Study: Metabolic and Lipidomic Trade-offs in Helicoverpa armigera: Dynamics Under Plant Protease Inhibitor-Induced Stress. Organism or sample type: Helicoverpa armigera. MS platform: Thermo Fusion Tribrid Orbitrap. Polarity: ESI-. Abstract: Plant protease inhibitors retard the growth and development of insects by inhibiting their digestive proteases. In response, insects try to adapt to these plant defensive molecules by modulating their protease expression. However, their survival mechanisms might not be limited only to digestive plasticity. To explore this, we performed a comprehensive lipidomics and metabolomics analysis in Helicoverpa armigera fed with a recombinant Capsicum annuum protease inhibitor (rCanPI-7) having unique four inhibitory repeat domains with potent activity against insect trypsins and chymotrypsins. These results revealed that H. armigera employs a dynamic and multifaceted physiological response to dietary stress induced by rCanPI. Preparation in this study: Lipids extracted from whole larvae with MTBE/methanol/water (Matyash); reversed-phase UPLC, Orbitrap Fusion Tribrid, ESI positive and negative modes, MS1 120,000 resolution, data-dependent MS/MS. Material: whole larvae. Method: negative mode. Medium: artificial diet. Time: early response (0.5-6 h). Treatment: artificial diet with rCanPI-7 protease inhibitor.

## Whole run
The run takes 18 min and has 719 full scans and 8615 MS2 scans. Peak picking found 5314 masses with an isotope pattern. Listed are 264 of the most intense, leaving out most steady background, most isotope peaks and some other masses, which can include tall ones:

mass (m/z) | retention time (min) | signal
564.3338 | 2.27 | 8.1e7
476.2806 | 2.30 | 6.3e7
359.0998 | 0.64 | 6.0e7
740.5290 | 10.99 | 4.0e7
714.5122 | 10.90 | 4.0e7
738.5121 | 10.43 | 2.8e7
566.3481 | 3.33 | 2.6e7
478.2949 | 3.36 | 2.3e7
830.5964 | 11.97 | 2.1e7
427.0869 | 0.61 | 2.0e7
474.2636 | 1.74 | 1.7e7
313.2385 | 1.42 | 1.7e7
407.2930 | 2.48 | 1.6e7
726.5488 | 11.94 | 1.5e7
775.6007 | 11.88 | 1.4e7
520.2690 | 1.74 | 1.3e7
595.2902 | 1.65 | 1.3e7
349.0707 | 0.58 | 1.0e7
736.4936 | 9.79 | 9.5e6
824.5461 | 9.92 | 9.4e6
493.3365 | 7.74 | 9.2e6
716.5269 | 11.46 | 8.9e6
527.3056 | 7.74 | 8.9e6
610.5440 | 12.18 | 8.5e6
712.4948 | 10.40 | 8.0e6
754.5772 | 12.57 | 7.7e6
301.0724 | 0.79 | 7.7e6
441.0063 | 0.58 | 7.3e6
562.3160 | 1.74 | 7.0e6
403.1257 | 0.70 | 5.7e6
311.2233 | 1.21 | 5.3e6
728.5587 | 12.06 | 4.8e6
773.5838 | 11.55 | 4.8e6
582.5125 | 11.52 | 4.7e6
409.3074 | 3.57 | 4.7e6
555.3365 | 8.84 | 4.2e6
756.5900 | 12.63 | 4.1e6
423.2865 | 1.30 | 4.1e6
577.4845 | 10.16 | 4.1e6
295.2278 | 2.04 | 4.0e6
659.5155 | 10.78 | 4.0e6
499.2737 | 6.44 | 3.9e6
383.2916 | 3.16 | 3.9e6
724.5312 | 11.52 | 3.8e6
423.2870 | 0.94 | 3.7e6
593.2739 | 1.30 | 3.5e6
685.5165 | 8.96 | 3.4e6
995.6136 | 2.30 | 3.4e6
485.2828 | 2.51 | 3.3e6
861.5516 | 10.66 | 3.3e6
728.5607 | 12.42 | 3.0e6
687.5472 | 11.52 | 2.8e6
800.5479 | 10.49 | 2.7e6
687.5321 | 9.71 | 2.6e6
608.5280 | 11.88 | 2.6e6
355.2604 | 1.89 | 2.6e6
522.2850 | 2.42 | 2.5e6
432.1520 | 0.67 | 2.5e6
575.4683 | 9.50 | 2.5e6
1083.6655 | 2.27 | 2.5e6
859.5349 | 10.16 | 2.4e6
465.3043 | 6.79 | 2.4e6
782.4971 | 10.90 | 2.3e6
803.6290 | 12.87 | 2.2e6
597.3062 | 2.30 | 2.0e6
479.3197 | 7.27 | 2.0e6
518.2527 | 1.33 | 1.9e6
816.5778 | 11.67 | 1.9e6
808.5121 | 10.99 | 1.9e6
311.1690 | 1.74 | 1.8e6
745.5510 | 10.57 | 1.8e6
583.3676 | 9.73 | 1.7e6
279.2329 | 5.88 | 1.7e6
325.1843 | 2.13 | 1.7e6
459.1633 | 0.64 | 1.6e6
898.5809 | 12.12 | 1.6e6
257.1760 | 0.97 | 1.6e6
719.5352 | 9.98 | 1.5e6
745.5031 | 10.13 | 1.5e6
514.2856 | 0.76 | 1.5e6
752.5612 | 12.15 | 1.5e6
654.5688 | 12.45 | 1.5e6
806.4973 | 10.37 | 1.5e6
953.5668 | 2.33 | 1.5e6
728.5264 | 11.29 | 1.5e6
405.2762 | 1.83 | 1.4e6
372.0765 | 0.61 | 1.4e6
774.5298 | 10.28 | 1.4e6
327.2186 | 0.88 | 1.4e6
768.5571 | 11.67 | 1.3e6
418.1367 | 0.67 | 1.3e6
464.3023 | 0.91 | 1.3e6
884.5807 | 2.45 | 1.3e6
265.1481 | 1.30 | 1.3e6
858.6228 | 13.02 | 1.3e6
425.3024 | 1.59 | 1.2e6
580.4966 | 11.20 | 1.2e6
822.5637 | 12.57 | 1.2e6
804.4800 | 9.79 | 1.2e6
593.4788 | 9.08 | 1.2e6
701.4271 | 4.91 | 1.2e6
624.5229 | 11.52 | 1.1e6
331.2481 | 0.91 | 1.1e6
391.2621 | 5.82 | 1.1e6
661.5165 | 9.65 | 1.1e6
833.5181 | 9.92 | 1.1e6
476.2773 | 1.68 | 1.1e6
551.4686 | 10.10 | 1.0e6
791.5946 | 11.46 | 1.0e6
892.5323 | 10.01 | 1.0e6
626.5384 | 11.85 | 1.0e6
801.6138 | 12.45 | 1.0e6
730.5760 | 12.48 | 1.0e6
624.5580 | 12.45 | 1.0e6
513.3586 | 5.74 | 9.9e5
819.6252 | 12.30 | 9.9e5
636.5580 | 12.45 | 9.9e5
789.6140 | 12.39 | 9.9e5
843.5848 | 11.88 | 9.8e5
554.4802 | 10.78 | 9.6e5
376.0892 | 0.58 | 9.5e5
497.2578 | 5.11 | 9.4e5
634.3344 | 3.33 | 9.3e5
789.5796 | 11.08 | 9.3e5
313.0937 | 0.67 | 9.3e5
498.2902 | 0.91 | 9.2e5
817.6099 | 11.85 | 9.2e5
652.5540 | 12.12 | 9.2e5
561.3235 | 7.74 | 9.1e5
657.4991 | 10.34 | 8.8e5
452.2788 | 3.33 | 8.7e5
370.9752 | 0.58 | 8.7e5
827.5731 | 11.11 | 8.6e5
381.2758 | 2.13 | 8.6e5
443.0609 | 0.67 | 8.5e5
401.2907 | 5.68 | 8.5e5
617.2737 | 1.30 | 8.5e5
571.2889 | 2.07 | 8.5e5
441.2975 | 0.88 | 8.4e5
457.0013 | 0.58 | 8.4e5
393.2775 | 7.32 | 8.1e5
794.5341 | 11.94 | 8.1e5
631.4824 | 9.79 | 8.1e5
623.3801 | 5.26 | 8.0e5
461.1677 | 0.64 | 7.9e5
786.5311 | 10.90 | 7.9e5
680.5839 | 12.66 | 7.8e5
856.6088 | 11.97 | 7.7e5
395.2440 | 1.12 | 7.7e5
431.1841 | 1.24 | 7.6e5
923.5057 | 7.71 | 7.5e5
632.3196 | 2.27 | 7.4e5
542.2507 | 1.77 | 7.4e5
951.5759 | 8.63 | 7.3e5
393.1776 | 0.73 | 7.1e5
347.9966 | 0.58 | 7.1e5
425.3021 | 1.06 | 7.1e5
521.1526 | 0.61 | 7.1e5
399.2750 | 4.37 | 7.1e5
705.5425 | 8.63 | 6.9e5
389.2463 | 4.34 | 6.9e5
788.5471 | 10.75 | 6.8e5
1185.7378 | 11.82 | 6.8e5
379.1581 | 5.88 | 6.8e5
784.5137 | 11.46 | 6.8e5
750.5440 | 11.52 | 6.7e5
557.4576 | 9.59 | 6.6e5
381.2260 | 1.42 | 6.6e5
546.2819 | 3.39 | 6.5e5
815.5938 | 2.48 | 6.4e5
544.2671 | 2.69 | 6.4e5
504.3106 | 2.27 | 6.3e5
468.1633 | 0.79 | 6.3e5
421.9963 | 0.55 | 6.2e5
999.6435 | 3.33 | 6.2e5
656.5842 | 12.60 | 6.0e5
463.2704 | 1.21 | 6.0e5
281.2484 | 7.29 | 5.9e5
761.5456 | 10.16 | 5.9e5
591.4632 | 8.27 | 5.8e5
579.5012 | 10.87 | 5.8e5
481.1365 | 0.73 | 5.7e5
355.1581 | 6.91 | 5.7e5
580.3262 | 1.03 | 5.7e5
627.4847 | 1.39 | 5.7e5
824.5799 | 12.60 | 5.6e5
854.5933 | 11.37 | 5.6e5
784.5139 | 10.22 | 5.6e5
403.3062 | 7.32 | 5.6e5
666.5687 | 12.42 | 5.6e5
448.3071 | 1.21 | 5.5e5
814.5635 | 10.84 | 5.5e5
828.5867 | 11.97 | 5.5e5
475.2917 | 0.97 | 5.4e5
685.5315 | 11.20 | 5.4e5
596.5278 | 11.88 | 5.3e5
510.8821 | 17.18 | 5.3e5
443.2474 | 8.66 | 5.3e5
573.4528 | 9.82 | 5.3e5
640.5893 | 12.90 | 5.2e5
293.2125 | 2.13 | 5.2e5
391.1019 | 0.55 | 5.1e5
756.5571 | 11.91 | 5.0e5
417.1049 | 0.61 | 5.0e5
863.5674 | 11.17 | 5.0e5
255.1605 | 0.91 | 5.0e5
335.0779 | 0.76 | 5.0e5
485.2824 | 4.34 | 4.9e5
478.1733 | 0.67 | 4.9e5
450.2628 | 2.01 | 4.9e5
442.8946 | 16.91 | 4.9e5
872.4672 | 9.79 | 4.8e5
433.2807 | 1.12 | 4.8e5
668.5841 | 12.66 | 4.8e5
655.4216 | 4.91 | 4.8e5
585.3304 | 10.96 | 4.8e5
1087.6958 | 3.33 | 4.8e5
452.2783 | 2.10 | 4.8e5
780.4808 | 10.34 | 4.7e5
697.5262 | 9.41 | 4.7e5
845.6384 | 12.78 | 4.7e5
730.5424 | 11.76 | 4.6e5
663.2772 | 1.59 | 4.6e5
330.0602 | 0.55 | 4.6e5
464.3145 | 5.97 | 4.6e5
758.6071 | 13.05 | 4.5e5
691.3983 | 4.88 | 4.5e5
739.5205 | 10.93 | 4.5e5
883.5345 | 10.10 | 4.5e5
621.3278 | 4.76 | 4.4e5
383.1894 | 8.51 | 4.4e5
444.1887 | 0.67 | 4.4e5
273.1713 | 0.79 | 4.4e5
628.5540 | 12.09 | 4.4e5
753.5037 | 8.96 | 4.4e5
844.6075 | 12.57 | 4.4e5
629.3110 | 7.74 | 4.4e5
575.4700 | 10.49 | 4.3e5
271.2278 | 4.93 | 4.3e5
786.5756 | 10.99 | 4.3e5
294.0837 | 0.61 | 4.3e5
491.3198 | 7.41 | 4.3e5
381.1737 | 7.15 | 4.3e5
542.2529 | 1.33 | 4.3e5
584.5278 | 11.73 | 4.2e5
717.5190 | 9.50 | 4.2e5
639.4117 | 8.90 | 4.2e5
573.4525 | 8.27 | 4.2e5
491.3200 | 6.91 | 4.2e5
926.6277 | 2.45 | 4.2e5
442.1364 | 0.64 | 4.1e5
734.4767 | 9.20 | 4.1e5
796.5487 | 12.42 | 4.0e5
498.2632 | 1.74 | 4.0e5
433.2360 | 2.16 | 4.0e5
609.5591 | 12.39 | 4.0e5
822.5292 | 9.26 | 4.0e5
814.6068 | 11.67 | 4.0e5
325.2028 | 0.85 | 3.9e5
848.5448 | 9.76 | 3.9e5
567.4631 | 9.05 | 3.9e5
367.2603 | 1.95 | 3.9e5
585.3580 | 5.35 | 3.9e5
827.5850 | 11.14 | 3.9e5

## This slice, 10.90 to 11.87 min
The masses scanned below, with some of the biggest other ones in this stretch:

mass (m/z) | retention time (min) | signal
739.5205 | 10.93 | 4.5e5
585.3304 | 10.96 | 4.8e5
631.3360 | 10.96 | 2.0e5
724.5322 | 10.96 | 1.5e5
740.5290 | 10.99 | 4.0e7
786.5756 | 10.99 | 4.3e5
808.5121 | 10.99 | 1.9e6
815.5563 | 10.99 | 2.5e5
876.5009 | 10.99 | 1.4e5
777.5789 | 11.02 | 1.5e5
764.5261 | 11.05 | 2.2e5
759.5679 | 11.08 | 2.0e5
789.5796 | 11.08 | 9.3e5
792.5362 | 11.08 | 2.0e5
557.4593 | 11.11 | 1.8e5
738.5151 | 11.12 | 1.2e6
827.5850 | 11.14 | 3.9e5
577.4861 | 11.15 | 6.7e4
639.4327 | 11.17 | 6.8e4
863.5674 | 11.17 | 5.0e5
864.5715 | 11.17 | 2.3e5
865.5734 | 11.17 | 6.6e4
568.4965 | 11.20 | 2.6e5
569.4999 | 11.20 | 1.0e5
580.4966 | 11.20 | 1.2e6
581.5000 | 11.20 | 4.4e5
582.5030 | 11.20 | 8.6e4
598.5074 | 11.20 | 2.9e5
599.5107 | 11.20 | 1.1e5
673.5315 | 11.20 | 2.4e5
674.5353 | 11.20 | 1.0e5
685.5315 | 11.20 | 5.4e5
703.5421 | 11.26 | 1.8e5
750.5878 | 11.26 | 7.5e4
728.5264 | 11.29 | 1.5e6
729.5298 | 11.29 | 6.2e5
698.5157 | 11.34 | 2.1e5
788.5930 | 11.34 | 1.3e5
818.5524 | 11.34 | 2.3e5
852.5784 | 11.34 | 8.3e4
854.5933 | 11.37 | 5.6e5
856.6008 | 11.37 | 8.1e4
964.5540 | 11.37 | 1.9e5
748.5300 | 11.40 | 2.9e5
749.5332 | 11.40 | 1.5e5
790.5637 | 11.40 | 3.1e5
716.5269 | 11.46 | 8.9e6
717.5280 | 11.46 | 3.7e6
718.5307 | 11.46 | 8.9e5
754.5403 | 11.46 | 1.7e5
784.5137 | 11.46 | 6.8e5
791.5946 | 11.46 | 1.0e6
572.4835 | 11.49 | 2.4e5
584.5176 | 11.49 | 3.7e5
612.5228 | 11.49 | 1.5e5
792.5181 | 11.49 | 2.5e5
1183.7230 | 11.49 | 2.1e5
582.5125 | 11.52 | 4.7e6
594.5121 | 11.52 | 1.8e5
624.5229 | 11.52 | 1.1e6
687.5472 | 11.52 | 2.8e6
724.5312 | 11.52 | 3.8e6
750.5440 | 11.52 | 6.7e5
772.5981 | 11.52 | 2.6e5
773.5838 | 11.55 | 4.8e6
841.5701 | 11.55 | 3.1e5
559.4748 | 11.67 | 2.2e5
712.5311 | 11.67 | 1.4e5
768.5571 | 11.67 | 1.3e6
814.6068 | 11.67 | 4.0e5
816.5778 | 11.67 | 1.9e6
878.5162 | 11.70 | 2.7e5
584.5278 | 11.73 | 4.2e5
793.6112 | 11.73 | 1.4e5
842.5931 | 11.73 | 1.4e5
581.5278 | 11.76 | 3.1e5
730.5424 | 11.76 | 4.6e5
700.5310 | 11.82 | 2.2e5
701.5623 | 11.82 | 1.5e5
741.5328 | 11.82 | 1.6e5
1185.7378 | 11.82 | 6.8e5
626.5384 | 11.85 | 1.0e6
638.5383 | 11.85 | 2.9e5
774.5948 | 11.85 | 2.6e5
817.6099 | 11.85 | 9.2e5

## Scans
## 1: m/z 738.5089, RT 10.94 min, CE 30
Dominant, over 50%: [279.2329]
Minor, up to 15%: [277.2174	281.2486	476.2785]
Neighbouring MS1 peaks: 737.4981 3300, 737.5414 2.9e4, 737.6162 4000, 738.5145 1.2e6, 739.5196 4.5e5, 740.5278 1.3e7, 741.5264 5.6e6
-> Level 3: PE 18:2_18:2 | C41H74NO8P | [M-H]-.
Peak assignments:
  277.2174 C18H29O2-
  279.2329 C18H31O2-
  281.2486 C18H33O2-

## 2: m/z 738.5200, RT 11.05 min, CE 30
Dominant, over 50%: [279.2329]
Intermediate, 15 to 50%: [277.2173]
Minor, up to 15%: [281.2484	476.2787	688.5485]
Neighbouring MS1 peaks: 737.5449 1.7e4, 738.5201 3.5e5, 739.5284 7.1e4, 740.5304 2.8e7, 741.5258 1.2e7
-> Formula candidates: C41H72NO10-, score 0.31; C39H78ClNO7P-, score 0.19.

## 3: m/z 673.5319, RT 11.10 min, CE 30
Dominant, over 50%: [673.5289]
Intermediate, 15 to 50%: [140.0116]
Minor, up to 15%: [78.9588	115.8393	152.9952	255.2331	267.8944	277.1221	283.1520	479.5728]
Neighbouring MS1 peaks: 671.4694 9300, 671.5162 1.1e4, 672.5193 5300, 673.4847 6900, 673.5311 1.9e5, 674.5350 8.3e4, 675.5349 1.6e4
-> Tentatively the lipid PE-Cer 35:1;O2 (C37H75N2O6P, [M-H]-). (p = 0.64).
Peak assignments:
  78.9588 O3P-
  140.0116 C2H7NO4P-
  152.9952 C3H6O5P-
  673.5289 C37H74N2O6P- (precursor)

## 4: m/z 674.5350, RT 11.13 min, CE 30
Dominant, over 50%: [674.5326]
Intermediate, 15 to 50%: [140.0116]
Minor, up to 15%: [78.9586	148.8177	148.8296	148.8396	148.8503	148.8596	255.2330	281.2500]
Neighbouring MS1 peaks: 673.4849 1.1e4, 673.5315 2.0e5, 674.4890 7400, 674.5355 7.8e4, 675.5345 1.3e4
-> Tentatively the lipid PE-Cer 35:1;O2 (C37H75N2O6P, [M-H]-). The selected precursor is its M+1 isotope peak. (p = 0.67)

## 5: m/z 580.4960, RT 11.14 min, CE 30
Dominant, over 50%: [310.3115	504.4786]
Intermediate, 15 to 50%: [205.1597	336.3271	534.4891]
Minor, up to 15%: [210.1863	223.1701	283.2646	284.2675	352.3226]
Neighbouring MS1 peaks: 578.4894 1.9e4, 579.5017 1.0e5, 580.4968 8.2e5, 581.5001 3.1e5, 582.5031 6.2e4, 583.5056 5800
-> Tentative composition C35H66NO5-. (p = 0.85).
Peak assignments:
  205.1597 C14H21O-
  210.1863 C13H24NO-
  223.1701 C14H23O2-
  283.2646 C18H35O2-
  310.3115 C20H40NO-
  336.3271 C22H42NO-
  352.3226 C22H42NO2-
  504.4786 C33H62NO2-
  534.4891 C34H64NO3-

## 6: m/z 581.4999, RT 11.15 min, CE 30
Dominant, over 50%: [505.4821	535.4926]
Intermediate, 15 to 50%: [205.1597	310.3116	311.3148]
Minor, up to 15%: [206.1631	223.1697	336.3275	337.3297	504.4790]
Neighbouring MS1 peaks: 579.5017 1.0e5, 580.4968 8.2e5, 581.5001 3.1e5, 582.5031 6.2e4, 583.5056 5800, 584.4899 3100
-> Tentative composition C35H66NO5-. The selected precursor is its M+1 isotope peak.

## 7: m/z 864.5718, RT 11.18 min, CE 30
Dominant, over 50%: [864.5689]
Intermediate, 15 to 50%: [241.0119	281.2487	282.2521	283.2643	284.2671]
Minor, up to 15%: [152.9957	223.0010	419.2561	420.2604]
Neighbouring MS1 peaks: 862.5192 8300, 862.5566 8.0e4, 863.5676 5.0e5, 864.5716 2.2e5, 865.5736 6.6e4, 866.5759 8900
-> Lipid PI 36:1 (C45H85O13P, [M-H]-); chains and positions are not fixed. The selected precursor is its M+1 isotope peak. (p = 0.92)

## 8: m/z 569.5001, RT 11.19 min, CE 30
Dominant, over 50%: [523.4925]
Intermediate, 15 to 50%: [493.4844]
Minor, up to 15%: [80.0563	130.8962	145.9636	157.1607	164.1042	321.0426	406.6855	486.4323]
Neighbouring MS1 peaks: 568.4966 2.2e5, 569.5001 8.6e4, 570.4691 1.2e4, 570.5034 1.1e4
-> Composition C34H66NO5-; not identified further. The selected precursor is its M+1 isotope peak.

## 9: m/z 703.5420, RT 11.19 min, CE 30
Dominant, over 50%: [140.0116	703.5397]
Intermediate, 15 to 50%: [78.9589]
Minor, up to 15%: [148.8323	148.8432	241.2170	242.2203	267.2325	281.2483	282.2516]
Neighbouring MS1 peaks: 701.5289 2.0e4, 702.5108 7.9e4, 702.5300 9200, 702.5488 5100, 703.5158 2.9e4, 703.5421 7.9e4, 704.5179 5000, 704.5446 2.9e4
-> Formula candidates: C38H76N2O7P-, score 0.18.

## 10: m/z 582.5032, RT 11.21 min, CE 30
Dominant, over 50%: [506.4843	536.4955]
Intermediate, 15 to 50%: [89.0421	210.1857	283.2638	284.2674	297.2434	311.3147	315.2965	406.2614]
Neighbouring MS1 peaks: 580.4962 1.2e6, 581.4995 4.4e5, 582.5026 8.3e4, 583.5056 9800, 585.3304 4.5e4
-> Tentative composition C35H66NO5-. The selected precursor is its M+2 isotope peak.

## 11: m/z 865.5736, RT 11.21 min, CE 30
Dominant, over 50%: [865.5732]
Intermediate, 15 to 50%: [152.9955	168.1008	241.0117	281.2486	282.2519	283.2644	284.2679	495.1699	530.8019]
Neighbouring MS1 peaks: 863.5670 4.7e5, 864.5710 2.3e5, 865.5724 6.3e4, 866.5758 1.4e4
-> Composition C45H84O13P-; not identified further. The selected precursor is its M+2 isotope peak.

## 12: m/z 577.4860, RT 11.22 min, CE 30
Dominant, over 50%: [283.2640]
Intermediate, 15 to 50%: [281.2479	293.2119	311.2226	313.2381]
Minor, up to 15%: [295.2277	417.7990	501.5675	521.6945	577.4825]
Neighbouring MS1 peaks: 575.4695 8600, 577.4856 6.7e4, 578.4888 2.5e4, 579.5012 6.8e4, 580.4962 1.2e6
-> Formula candidates: C36H65O5-, score 0.50. Assuming C36H65O5-: assigned product ions: 313.2381 C18H33O4-, 311.2226 C18H31O4-, 295.2277 C18H31O3-, 293.2119 C18H29O3-, 283.2640 C18H35O2-, 281.2479 C18H33O2-.

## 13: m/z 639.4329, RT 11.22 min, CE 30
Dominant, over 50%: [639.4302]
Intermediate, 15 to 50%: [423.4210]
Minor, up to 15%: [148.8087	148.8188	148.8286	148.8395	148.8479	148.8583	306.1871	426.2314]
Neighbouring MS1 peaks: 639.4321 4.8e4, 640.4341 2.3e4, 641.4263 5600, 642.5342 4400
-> Tentative composition C32H63O12-.

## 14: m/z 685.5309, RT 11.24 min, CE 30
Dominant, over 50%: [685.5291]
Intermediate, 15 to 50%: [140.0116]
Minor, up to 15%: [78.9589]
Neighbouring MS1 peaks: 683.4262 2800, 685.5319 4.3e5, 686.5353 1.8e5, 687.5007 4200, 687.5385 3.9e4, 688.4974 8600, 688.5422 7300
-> Tentatively the lipid PE-Cer 36:2;O2 (C38H75N2O6P, [M-H]-). (p = 0.50).
Peak assignments:
  78.9589 O3P-
  140.0116 C2H7NO4P-
  685.5291 C38H74N2O6P- (precursor)

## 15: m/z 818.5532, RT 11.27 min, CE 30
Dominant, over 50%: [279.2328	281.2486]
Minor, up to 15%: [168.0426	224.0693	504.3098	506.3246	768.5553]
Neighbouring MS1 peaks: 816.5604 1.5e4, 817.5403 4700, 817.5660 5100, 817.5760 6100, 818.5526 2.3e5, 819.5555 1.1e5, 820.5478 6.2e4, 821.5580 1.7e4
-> Tentative composition C44H82ClNO8P-. (p = 0.66).
Peak assignments:
  279.2328 C18H31O2-
  281.2486 C18H33O2-

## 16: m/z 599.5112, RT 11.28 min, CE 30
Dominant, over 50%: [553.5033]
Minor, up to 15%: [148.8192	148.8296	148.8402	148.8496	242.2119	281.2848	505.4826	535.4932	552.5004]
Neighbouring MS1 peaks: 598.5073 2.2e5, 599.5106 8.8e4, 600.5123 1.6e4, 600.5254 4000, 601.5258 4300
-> Composition C35H68NO6-; not identified further. The selected precursor is its M+1 isotope peak.

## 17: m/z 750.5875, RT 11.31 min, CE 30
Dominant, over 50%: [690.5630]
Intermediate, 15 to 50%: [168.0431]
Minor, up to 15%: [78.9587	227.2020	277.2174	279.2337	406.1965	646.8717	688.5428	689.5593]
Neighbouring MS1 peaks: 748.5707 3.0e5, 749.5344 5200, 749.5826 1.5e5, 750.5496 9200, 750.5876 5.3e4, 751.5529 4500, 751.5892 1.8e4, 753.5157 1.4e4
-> Tentative composition C40H82N2O8P-. The selected precursor is its M+1 isotope peak.

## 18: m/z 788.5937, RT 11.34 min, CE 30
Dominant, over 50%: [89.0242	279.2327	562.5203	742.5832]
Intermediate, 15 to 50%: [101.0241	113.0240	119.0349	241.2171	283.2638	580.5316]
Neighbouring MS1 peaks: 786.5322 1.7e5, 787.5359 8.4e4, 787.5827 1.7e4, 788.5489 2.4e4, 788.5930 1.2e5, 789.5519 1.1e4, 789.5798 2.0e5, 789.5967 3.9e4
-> Likely formula C42H81NO9 ([M+HCOO]-, ion C43H82NO11-). (p = 0.74).
Peak assignments:
  89.0242 C3H5O3-
  101.0241 C4H5O3-
  113.0240 C5H5O3-
  119.0349 C4H7O4-
  241.2171 C15H29O2-
  279.2327 C18H31O2-
  283.2638 C18H35O2-
  562.5203 C36H68NO3-
  580.5316 C36H70NO4-
  742.5832 C42H80NO9-

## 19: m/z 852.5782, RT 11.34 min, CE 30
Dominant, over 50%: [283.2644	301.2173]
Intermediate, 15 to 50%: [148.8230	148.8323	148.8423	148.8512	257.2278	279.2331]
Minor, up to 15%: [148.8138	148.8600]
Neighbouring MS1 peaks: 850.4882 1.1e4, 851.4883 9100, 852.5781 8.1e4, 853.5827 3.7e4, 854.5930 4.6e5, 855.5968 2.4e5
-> Composition C47H83NO10P-; not identified further. A better scan would help confirm this. (p = 0.98).
Peak assignments:
  257.2278 C19H29-
  279.2331 C18H31O2-
  283.2644 C18H35O2-
  301.2173 C20H29O2-

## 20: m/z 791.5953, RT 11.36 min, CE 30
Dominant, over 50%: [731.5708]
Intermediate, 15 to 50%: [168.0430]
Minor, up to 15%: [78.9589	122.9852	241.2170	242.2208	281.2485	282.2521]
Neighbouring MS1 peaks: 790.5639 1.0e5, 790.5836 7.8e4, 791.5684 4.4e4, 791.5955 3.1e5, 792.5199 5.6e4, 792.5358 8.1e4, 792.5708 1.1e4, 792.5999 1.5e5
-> Tentatively the lipid SM 36:1;O3 (C41H83N2O7P, [M+HCOO]-). (p = 0.66).
Peak assignments:
  78.9589 O3P-
  168.0430 C4H11NO4P-
  241.2170 C15H29O2-
  281.2485 C18H33O2-
  731.5708 C40H80N2O7P-

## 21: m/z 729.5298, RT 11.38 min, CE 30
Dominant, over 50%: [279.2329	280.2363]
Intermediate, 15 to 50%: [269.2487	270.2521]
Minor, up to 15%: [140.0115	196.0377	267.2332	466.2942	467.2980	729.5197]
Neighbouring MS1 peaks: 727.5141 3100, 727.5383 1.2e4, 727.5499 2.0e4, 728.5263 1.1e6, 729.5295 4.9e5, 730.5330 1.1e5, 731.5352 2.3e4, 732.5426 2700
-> Tentative composition C40H75NO8P-.

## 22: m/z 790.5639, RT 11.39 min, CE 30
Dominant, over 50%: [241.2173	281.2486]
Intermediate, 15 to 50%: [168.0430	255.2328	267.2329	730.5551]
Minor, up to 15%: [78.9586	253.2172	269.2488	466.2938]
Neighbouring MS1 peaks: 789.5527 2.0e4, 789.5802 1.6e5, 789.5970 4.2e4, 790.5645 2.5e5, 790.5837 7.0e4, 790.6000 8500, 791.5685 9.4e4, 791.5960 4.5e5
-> Probably PC 33:1, C41H80NO8P, as [M+HCOO]-. (p = 0.89).
Peak assignments:
  78.9586 O3P-
  168.0430 C4H11NO4P-
  241.2173 C15H29O2-
  255.2328 C16H31O2-
  267.2329 C17H31O2-
  281.2486 C18H33O2-

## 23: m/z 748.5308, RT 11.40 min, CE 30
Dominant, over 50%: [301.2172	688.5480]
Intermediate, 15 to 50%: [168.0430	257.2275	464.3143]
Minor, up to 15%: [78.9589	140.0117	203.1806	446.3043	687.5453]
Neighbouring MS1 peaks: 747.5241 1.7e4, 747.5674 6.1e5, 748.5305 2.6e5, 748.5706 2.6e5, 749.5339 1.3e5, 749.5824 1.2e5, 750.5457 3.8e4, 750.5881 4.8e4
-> Tentative composition C43H75NO7P-. (p = 0.88) The spectrum may be mixed.
Peak assignments:
  168.0430 C4H11NO4P-
  203.1806 C15H23-
  257.2275 C19H29-
  301.2172 C20H29O2-
  446.3043 C23H45NO5P-
  464.3143 C23H47NO6P-

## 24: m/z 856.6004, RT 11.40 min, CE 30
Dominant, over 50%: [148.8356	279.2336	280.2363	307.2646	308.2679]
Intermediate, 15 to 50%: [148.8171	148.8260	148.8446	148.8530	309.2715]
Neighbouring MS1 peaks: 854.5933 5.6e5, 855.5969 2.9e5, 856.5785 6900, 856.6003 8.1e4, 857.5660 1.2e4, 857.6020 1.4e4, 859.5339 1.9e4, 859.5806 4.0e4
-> Composition C47H85NO10P-; not identified further. The selected precursor is its M+2 isotope peak.

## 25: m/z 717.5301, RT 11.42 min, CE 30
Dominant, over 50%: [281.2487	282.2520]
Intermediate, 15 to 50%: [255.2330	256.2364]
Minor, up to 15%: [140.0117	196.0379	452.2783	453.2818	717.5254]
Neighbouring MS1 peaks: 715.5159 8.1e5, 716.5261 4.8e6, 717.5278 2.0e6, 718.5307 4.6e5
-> Tentatively the lipid PE 34:1 (C39H76NO8P, [M-H]-). The selected precursor is its M+1 isotope peak. (p = 0.66)

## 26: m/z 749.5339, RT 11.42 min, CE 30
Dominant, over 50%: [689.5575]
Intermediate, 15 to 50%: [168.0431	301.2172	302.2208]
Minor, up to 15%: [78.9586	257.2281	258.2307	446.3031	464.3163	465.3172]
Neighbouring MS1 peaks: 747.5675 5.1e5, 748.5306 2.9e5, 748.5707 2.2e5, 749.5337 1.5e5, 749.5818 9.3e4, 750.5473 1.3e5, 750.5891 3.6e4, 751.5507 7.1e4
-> Tentative composition C43H75NO7P-. The selected precursor is its M+1 isotope peak.

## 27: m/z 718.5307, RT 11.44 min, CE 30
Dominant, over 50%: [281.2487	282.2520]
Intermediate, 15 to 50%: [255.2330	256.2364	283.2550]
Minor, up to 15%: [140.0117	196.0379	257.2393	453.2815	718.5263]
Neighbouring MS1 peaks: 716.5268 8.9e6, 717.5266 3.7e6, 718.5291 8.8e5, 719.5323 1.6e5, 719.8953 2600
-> Composition C39H75NO8P-; not identified further. The selected precursor is its M+2 isotope peak. (p = 0.91)

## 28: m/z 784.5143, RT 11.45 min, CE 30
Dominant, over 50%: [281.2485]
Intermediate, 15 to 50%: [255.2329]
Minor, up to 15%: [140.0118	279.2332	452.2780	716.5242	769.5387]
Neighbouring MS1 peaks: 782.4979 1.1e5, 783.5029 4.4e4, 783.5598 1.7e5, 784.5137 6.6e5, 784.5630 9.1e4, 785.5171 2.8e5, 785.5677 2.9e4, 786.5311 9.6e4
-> Probably PE 34:1, C39H76NO8P, as [M-H+HCOONa]-. This ion alone may not settle the call. (p = 0.89).
Peak assignments:
  255.2329 C16H31O2-
  281.2485 C18H33O2-

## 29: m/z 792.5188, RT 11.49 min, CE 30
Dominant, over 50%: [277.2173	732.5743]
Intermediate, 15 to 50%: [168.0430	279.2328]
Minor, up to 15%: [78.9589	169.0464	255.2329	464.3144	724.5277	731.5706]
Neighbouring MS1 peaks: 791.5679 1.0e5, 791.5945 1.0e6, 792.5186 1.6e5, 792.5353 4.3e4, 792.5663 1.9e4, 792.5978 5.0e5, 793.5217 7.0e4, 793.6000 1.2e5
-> Composition C42H76NNaO9P-; not identified further. This ion alone may not settle the call. (p = 0.94) The spectrum may be mixed.
Peak assignments:
  78.9589 O3P-
  255.2329 C16H31O2-
  277.2173 C18H29O2-
  279.2328 C18H31O2-

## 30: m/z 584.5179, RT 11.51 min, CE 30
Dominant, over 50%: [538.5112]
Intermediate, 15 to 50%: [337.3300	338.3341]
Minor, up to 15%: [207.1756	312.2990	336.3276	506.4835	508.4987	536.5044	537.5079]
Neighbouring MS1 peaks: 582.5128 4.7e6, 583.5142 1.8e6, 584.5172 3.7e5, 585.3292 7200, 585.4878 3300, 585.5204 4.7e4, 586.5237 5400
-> Tentative composition C35H68NO5-. The selected precursor is its M+2 isotope peak.

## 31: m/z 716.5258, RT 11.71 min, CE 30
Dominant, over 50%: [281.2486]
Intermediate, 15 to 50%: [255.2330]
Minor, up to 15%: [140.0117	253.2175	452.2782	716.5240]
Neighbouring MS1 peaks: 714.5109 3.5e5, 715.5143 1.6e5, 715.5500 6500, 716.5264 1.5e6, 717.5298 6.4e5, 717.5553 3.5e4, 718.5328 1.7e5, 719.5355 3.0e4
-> This mass peaks at the same time as that of scan 28, and together they fit one molecule, C39H76NO8P, as [M-H+HCOONa]- there and [M-H]- here. phosphatidylethanolamine; PE 16:0_18:1; C39H76NO8P; [M-H]-.
Peak assignments:
  255.2330 C16H31O2-
  281.2486 C18H33O2-
  716.5240 C39H75NO8P- (precursor)

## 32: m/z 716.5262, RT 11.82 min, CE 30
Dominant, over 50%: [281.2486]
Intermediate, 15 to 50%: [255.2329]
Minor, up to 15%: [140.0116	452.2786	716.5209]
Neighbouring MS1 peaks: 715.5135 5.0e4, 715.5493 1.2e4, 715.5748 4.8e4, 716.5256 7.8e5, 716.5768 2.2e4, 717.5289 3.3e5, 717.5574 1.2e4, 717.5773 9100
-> This mass peaks at the same time as that of scan 28, and the two masses fit one molecule, C39H76NO8P, as [M-H+HCOONa]- there and [M-H]- here. Level 3: PE 16:0_18:1 | C39H76NO8P | [M-H]-.
Peak assignments:
  255.2329 C16H31O2-
  281.2486 C18H33O2-
  716.5209 C39H75NO8P- (precursor)

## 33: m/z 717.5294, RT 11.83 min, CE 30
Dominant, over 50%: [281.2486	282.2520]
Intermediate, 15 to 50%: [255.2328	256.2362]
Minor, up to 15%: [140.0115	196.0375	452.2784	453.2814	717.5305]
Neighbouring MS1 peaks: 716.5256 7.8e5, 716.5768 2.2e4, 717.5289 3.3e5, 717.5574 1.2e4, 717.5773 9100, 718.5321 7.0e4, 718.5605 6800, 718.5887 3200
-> Lipid PE 34:1 (C39H76NO8P, [M-H]-); chains and positions are not fixed. The selected precursor is its M+1 isotope peak. (p = 0.91)

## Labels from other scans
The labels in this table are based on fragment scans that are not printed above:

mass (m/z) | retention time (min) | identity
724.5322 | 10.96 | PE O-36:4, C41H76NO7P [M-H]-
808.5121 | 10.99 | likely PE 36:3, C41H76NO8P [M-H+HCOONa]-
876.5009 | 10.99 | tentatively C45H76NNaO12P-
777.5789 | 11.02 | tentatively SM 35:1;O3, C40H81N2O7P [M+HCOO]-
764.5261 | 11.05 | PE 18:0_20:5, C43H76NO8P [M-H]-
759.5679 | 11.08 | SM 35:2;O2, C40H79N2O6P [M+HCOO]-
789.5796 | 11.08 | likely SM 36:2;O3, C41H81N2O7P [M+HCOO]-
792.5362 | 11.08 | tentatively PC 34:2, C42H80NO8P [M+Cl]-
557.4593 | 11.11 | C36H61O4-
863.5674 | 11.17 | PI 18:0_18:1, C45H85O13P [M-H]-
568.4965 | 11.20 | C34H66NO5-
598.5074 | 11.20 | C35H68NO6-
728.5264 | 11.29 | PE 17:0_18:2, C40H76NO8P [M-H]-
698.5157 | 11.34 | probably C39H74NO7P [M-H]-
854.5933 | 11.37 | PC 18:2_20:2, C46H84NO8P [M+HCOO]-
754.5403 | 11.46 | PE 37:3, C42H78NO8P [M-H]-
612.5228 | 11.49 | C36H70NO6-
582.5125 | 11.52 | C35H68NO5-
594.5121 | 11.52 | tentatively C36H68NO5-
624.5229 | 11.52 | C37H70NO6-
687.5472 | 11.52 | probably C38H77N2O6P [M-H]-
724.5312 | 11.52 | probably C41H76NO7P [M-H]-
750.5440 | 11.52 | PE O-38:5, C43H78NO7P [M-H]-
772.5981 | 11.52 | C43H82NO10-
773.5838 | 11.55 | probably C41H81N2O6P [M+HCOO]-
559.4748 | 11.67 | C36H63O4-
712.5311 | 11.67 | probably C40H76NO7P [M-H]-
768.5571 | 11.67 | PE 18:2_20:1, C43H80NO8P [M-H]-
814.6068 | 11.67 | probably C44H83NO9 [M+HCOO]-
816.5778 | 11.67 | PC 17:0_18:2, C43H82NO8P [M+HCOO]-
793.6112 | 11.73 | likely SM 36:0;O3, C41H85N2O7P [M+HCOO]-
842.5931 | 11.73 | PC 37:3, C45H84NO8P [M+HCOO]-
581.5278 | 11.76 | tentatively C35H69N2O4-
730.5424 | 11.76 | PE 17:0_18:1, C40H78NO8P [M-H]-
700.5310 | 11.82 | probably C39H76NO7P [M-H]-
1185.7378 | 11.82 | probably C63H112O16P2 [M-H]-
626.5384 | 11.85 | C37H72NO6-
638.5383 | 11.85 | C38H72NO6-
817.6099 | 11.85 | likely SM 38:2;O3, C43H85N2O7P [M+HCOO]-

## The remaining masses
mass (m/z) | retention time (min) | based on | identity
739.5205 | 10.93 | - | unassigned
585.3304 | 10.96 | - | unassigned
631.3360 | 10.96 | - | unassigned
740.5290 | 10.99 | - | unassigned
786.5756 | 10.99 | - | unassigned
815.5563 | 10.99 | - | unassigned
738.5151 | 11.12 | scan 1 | PE 18:2_18:2, C41H74NO8P [M-H]-
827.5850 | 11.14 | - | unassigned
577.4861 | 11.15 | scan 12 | unassigned
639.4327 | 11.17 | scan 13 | tentatively C32H63O12-
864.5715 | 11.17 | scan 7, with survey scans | probably an isotope peak of 863.5674
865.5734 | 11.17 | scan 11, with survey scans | probably an isotope peak of 863.5674
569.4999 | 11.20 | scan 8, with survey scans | probably an isotope peak of 568.4965
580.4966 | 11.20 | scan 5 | tentatively C35H66NO5-
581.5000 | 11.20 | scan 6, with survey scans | probably an isotope peak of 580.4966
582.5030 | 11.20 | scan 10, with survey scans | probably an isotope peak of 580.4966
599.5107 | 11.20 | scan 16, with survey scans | probably an isotope peak of 598.5074
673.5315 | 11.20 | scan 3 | tentatively PE-Cer 35:1;O2, C37H75N2O6P [M-H]-
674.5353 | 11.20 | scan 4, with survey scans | probably an isotope peak of 673.5315
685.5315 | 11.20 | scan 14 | tentatively PE-Cer 36:2;O2, C38H75N2O6P [M-H]-
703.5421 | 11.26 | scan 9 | unassigned
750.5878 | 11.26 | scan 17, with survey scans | probably an isotope peak of 749.5818
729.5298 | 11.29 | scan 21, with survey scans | probably an isotope peak of 728.5264
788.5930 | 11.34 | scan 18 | probably C42H81NO9 [M+HCOO]-
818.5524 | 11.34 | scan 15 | tentatively C44H82ClNO8P-
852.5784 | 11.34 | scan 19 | probably C47H83NO10P-
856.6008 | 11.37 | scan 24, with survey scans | probably an isotope peak of 854.5933
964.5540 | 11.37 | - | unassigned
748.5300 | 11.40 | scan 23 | tentatively C43H75NO7P- (the spectrum may be mixed)
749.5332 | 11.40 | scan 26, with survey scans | probably an isotope peak of 748.5300
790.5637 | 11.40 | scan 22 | likely PC 33:1, C41H80NO8P [M+HCOO]-
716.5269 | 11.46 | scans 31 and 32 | PE 16:0_18:1, C39H76NO8P [M-H]-
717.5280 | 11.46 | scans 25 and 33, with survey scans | probably an isotope peak of 716.5269
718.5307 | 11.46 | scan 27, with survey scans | probably an isotope peak of 716.5269
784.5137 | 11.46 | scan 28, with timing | probably [M-H+HCOONa]- of the molecule that gives 716.5269 (PE 16:0_18:1)
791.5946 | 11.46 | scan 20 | tentatively SM 36:1;O3, C41H83N2O7P [M+HCOO]-
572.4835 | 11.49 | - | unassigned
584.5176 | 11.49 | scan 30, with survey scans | probably an isotope peak of 582.5125
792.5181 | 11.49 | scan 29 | probably C42H76NNaO9P- (the spectrum may be mixed)
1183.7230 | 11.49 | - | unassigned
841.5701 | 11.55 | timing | probably [M+HCOO+HCOONa]- of the molecule that gives 773.5838 (C41H81N2O6P)
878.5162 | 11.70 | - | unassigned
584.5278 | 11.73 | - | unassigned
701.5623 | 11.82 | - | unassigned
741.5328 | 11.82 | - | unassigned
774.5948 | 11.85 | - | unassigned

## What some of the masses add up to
- At 11.46 min, 2 masses probably come from one molecule, PE 16:0_18:1 (C39H76NO8P): 716.5269 [M-H]- and 784.5137 [M-H+HCOONa]-.
- At 11.55 min, 2 masses probably come from one molecule, C41H81N2O6P: 773.5838 [M+HCOO]- and 841.5701 [M+HCOO+HCOONa]-.